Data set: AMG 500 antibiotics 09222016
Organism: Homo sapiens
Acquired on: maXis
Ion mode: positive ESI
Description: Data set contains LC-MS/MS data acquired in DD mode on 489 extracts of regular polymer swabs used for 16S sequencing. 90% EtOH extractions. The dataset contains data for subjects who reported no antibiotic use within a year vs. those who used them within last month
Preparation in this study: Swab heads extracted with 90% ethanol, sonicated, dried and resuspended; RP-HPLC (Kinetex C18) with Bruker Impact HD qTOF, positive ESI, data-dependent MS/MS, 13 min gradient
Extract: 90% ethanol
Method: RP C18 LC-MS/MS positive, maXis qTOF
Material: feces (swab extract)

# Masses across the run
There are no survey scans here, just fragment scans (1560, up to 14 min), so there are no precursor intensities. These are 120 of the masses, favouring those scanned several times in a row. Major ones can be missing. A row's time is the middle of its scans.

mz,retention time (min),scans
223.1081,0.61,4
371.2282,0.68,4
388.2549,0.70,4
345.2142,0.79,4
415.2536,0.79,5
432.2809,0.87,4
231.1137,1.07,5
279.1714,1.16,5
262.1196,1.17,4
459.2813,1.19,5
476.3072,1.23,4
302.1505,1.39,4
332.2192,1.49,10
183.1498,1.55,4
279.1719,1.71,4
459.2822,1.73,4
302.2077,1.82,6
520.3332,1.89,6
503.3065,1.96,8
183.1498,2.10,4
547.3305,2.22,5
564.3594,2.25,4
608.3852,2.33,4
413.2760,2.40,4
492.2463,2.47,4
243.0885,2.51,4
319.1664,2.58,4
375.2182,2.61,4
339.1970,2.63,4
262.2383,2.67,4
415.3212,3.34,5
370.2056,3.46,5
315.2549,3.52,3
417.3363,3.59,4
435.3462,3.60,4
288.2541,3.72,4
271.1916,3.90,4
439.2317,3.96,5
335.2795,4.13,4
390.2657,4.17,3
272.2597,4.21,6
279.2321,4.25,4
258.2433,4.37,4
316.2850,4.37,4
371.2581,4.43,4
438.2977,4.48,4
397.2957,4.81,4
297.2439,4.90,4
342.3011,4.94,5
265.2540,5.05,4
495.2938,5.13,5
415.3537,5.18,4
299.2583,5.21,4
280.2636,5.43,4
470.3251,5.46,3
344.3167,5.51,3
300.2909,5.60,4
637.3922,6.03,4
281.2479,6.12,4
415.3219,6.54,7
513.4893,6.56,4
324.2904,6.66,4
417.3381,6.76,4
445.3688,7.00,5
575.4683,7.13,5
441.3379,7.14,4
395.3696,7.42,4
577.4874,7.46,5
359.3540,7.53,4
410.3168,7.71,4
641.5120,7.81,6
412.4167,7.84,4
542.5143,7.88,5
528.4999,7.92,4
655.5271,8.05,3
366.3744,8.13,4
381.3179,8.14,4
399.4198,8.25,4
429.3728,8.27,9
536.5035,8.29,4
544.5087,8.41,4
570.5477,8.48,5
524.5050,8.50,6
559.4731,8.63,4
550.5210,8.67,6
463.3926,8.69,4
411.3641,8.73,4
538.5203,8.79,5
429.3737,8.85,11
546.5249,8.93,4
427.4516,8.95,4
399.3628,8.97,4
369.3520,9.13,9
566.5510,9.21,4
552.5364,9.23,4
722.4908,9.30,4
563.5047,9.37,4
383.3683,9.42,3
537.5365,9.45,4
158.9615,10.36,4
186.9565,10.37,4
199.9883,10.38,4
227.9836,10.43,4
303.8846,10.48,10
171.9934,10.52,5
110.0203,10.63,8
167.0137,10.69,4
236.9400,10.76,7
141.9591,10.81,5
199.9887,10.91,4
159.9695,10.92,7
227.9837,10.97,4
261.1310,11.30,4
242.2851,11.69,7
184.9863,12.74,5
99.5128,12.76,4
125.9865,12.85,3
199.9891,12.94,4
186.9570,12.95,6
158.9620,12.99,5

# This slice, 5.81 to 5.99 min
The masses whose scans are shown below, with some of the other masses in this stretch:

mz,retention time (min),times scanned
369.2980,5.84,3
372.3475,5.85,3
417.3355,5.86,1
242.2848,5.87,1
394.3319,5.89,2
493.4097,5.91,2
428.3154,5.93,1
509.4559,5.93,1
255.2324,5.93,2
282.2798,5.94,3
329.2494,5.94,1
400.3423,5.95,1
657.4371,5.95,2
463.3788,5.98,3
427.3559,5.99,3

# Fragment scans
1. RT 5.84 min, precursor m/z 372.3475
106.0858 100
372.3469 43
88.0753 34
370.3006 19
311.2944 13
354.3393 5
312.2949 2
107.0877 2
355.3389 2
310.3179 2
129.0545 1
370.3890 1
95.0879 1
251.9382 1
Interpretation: [M+H]+ of C22H45NO3; probably N,N-bis(2-hydroxyethyl)octadecanamide, CCCCCCCCCCCCCCCCCC(=O)N(CCO)CCO or a near isomer. Likely class: Fatty Acyls.
Assigned peaks:
88.0753: C4H10NO+
106.0858: C4H12NO2+
311.2944: C20H39O2+
354.3393: C22H44NO2+
372.3469: precursor

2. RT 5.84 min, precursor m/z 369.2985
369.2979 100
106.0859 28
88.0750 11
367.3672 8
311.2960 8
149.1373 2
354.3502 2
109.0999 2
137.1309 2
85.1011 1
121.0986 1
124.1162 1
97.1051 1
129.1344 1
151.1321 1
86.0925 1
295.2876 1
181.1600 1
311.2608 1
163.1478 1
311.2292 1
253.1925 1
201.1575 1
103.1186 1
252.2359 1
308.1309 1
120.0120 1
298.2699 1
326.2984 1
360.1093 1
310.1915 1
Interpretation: Low-mass fragments fit 106.0859 C4H12NO2+, 88.0750 C4H10NO+, 85.1011 C6H13+.

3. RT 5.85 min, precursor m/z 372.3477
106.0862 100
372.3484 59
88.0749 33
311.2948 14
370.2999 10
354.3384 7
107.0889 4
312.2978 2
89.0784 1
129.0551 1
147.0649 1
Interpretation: [M+H]+ of C22H45NO3; probably N,N-bis(2-hydroxyethyl)octadecanamide, CCCCCCCCCCCCCCCCCC(=O)N(CCO)CCO or a near isomer. Likely class: Fatty Acyls.
Assigned peaks:
88.0749: C4H10NO+
106.0862: C4H12NO2+
311.2948: C20H39O2+
354.3384: C22H44NO2+
372.3484: precursor

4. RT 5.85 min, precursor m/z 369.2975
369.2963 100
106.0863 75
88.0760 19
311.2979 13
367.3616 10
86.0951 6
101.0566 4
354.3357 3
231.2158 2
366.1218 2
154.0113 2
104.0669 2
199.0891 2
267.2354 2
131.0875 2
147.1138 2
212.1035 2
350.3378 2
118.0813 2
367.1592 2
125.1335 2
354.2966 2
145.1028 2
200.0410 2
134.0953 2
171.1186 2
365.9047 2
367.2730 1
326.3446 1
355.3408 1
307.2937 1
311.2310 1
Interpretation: Low-mass fragments fit 106.0863 C4H12NO2+, 88.0760 C4H10NO+.

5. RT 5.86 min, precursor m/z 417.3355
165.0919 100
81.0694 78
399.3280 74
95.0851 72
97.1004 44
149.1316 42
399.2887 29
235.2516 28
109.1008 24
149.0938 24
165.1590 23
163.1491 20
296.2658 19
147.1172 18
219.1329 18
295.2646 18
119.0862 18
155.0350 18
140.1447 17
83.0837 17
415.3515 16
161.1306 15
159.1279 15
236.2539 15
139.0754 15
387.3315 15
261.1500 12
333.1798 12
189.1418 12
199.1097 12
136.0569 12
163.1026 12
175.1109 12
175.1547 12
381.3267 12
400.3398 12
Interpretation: Composition C27H45O3+; not identified further. Likely class: Steroids and steroid derivatives.
Assigned peaks:
81.0694: C6H9+
95.0851: C7H11+
97.1004: C7H13+
109.1008: C8H13+
119.0862: C9H11+
139.0754: C8H11O2+
147.1172: C11H15+
149.1316: C11H17+
163.1491: C12H19+
165.0919: C10H13O2+
175.1109: C12H15O+
261.1500: C16H21O3+
295.2646: C19H35O2+
399.3280: C27H43O2+
Structure candidates for C27H44O3 [M+H]+, most likely first:
Secalciferol, C=C1CCC(O)CC1=CC=C1CCCC2(C)C1CCC2C(C)CCC(O)C(C)(C)O 0.46
3beta,26-dihydroxycholest-5-en-7-one, CC(CO)CCCC(C)C1CCC2C3C(=O)C=C4CC(O)CCC4(C)C3CCC12C 0.08
7-keto-25-hydroxycholesterol, CC(CCCC(C)(C)O)C1CCC2C3C(=O)C=C4CC(O)CCC4(C)C3CCC12C 0.06
not listed 0.40

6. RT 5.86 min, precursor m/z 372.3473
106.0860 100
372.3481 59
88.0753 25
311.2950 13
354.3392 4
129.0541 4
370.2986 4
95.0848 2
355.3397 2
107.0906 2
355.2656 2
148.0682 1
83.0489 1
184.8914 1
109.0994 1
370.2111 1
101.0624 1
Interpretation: [M+H]+ of C22H45NO3; probably N,N-bis(2-hydroxyethyl)octadecanamide, CCCCCCCCCCCCCCCCCC(=O)N(CCO)CCO or a near isomer. Likely class: Fatty Acyls.
Assigned peaks:
88.0753: C4H10NO+
106.0860: C4H12NO2+
129.0541: C6H9O3+
311.2950: C20H39O2+
354.3392: C22H44NO2+
372.3481: precursor

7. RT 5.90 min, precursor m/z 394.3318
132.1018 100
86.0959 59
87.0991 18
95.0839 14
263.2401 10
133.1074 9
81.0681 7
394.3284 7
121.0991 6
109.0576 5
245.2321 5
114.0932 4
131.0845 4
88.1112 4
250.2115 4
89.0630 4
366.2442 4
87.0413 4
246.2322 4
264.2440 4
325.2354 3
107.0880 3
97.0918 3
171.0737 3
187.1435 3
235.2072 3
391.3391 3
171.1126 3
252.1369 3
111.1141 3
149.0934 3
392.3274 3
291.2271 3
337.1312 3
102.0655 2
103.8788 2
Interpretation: Comes out with scan 1, and together they fit one molecule, C22H45NO3, as [M+H]+ there and [M+Na]+ here. Going by this scan only: A weak lead: FA 18:2 amide of leucine, C24H43NO3, [M+H]+. This scan alone may not settle the call.
Assigned peaks:
86.0959: C5H12N+
88.1112: C5H14N+
131.0845: C10H11+
132.1018: C6H14NO2+
394.3284: precursor

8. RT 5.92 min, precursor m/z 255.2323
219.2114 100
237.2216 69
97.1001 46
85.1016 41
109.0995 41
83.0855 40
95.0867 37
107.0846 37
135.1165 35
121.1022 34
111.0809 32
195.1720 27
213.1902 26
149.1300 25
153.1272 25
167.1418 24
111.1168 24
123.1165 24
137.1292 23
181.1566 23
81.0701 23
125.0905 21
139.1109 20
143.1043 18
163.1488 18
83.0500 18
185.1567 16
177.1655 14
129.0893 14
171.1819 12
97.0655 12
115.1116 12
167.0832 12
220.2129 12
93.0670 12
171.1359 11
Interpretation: Composition C16H31O2+; not identified further.
Assigned peaks:
81.0701: C6H9+
83.0500: C5H7O+
83.0855: C6H11+
85.1016: C6H13+
95.0867: C7H11+
97.0655: C6H9O+
97.1001: C7H13+
107.0846: C8H11+
111.0809: C7H11O+
111.1168: C8H15+
115.1116: C7H15O+
121.1022: C9H13+
123.1165: C9H15+
135.1165: C10H15+
139.1109: C9H15O+
153.1272: C10H17O+
219.2114: C16H27+
237.2216: C16H29O+

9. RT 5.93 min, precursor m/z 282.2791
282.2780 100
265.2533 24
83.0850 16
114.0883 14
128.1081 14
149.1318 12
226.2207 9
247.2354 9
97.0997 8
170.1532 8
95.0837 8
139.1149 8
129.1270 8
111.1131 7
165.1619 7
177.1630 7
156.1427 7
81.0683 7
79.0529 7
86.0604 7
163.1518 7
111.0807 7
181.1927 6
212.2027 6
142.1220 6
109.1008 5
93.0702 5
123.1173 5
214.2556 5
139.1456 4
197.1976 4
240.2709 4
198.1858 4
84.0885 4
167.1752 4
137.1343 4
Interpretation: Composition C18H36NO+; not identified further.

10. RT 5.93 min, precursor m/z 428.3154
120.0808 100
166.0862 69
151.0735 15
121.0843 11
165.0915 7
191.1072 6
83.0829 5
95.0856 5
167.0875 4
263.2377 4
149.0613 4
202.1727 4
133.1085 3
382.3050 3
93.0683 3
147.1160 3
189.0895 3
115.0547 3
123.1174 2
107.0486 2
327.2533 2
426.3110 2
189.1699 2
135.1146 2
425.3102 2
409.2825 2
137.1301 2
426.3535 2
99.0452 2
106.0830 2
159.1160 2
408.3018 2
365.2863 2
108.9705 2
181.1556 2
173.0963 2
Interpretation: Likely formula C27H41NO3 ([M+H]+, ion C27H42NO3+). Likely class: Carboxylic acids and derivatives.
Assigned peaks:
95.0856: C7H11+
120.0808: C8H10N+
165.0915: C10H13O2+
166.0862: C9H12NO2+
191.1072: C12H15O2+
263.2377: C18H31O+

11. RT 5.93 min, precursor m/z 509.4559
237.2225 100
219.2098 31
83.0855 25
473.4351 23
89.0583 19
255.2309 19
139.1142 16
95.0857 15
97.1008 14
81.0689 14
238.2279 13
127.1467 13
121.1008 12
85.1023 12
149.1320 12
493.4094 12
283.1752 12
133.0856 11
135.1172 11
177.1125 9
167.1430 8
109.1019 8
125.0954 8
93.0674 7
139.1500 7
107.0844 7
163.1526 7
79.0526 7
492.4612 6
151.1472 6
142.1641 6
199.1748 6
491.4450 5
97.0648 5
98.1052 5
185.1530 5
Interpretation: Ion formula probably C32H61O4+.
Assigned peaks:
81.0689: C6H9+
83.0855: C6H11+
85.1023: C6H13+
95.0857: C7H11+
97.0648: C6H9O+
97.1008: C7H13+
107.0844: C8H11+
109.1019: C8H13+
121.1008: C9H13+
125.0954: C8H13O+
135.1172: C10H15+
149.1320: C11H17+
151.1472: C11H19+
167.1430: C11H19O+
185.1530: C11H21O2+
219.2098: C16H27+
237.2225: C16H29O+
255.2309: C16H31O2+
473.4351: C32H57O2+
491.4450: C32H59O3+

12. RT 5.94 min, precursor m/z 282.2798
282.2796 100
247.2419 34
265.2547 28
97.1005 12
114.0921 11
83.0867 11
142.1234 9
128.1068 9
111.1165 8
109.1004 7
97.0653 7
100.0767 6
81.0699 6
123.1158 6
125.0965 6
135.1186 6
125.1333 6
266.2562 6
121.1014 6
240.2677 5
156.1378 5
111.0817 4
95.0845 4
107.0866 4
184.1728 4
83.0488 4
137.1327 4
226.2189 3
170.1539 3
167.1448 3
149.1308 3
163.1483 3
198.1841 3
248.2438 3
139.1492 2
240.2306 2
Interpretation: Likely formula C18H35NO ([M+H]+, ion C18H36NO+). Likely class: Fatty Acyls.
Assigned peaks:
81.0699: C6H9+
83.0488: C5H7O+
83.0867: C6H11+
95.0845: C7H11+
97.0653: C6H9O+
97.1005: C7H13+
100.0767: C5H10NO+
107.0866: C8H11+
109.1004: C8H13+
111.0817: C7H11O+
111.1165: C8H15+
114.0921: C6H12NO+
121.1014: C9H13+
123.1158: C9H15+
125.0965: C8H13O+
125.1333: C9H17+
128.1068: C7H14NO+
137.1327: C10H17+
139.1492: C10H19+
142.1234: C8H16NO+
156.1378: C9H18NO+
170.1539: C10H20NO+
198.1841: C12H24NO+
240.2306: C15H30NO+
240.2677: C16H34N+
247.2419: C18H31+
265.2547: C18H33O+
282.2796: precursor

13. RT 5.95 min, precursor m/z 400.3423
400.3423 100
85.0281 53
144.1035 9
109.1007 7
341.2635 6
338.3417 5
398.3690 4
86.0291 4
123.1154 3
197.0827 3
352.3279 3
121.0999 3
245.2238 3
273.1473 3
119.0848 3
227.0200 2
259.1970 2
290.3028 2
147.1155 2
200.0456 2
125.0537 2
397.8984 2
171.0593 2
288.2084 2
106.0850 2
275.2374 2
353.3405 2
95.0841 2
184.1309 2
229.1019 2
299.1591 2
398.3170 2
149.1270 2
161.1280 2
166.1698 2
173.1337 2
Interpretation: Composition C23H46NO4+; not identified further. Likely class: Fatty Acyls.
Assigned peaks:
85.0281: C4H5O2+
109.1007: C8H13+
119.0848: C9H11+
338.3417: C22H44NO+
400.3423: precursor

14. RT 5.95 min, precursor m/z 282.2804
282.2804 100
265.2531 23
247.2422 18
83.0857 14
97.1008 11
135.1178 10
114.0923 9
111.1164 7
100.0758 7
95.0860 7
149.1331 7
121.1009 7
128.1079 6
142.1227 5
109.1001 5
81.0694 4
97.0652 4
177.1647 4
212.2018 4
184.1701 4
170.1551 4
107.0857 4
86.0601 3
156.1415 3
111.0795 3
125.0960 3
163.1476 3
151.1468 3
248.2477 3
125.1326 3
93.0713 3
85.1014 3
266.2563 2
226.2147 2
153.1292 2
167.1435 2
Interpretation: A weak lead: FA 18:1 amide, C18H35NO, [M+H]+.
Assigned peaks:
81.0694: C6H9+
83.0857: C6H11+
85.1014: C6H13+
86.0601: C4H8NO+
95.0860: C7H11+
97.0652: C6H9O+
97.1008: C7H13+
100.0758: C5H10NO+
107.0857: C8H11+
109.1001: C8H13+
111.0795: C7H11O+
111.1164: C8H15+
114.0923: C6H12NO+
121.1009: C9H13+
125.0960: C8H13O+
125.1326: C9H17+
128.1079: C7H14NO+
135.1178: C10H15+
142.1227: C8H16NO+
149.1331: C11H17+
167.1435: C11H19O+
170.1551: C10H20NO+
184.1701: C11H22NO+
212.2018: C13H26NO+
247.2422: C18H31+
265.2531: C18H33O+
282.2804: precursor

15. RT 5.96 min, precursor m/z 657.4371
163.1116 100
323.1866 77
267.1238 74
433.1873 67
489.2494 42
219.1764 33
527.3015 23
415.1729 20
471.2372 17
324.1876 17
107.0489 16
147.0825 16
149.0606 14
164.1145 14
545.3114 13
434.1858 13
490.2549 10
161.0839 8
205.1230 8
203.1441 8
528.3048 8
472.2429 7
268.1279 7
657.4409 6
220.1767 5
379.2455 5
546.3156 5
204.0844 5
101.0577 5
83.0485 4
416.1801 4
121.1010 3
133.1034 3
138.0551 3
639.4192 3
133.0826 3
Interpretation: [M+H]+ of C39H60O8; a weak lead is CC(C)(C)c1cc(CCC(=O)OCC(CO)(CO)COC(=O)CCc2cc(C(C)(C)C)c(O)c(C(C)(C)C)c2)cc(C(C)(C)C)c1O or something close to it. Likely class: Benzene and substituted derivatives.
Assigned peaks:
83.0485: C5H7O+
107.0489: C7H7O+
149.0606: C9H9O2+
163.1116: C11H15O+
203.1441: C14H19O+
205.1230: C13H17O2+
267.1238: C14H19O5+
323.1866: C18H27O5+
379.2455: C22H35O5+
415.1729: C23H27O7+
433.1873: C23H29O8+
471.2372: C27H35O7+
489.2494: C27H37O8+
527.3015: C31H43O7+
545.3114: C31H45O8+
657.4409: precursor
Structure candidates for C39H60O8 [M+H]+, most likely first:
CC(C)(C)c1cc(CCC(=O)OCC(CO)(CO)COC(=O)CCc2cc(C(C)(C)C)c(O)c(C(C)(C)C)c2)cc(C(C)(C)C)c1O 0.35
CC(C)(C)c1cc(CCC(=O)OCC(C)(COC(=O)CCc2cc(C(C)(C)C)c(O)c(C(C)(C)C)c2)C(O)O)cc(C(C)(C)C)c1O 0.04
not listed 0.61

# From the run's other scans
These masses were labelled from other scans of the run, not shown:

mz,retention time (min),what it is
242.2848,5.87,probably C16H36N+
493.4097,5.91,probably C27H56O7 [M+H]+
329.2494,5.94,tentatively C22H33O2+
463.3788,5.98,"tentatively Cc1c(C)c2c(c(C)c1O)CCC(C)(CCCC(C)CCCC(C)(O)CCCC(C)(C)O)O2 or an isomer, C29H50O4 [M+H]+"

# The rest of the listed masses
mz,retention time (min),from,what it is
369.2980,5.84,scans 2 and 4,no label
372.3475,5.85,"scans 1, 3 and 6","likely N,N-bis(2-hydroxyethyl)octadecanamide or an isomer, C22H45NO3 [M+H]+, usually a lab contaminant"
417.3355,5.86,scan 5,C27H45O3+
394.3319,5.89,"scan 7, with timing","tentatively FA 18:2 amide of leucine, C24H43NO3 [M+H]+, though it may just be [M+Na]+ of the molecule that gives 372.3475 (likely N,N-bis(2-hydroxyethyl)octadecanamide or an isomer), usually a lab contaminant"
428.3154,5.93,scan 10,probably C27H41NO3 [M+H]+
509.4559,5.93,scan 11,tentatively C32H61O4+
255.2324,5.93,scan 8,C16H31O2+
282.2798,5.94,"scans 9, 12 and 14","tentatively FA 18:1 amide, C18H35NO [M+H]+, usually a lab contaminant"
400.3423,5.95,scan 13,C23H46NO4+
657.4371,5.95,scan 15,"tentatively CC(C)(C)c1cc(CCC(=O)OCC(CO)(CO)COC(=O)CCc2cc(C(C)(C)C)c(O)c(C(C)(C)C)c2)cc(C(C)(C)C)c1O or an isomer, C39H60O8 [M+H]+, usually a lab contaminant"
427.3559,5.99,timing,probably [M+H-2H2O]+ of the molecule that gives 463.3788 (C29H50O4)

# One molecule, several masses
- At 5.98 min, 2 masses probably come from one molecule, tentatively Cc1c(C)c2c(c(C)c1O)CCC(C)(CCCC(C)CCCC(C)(O)CCCC(C)(C)O)O2 or an isomer (C29H50O4): 463.3788 [M+H]+ and 427.3559 [M+H-2H2O]+.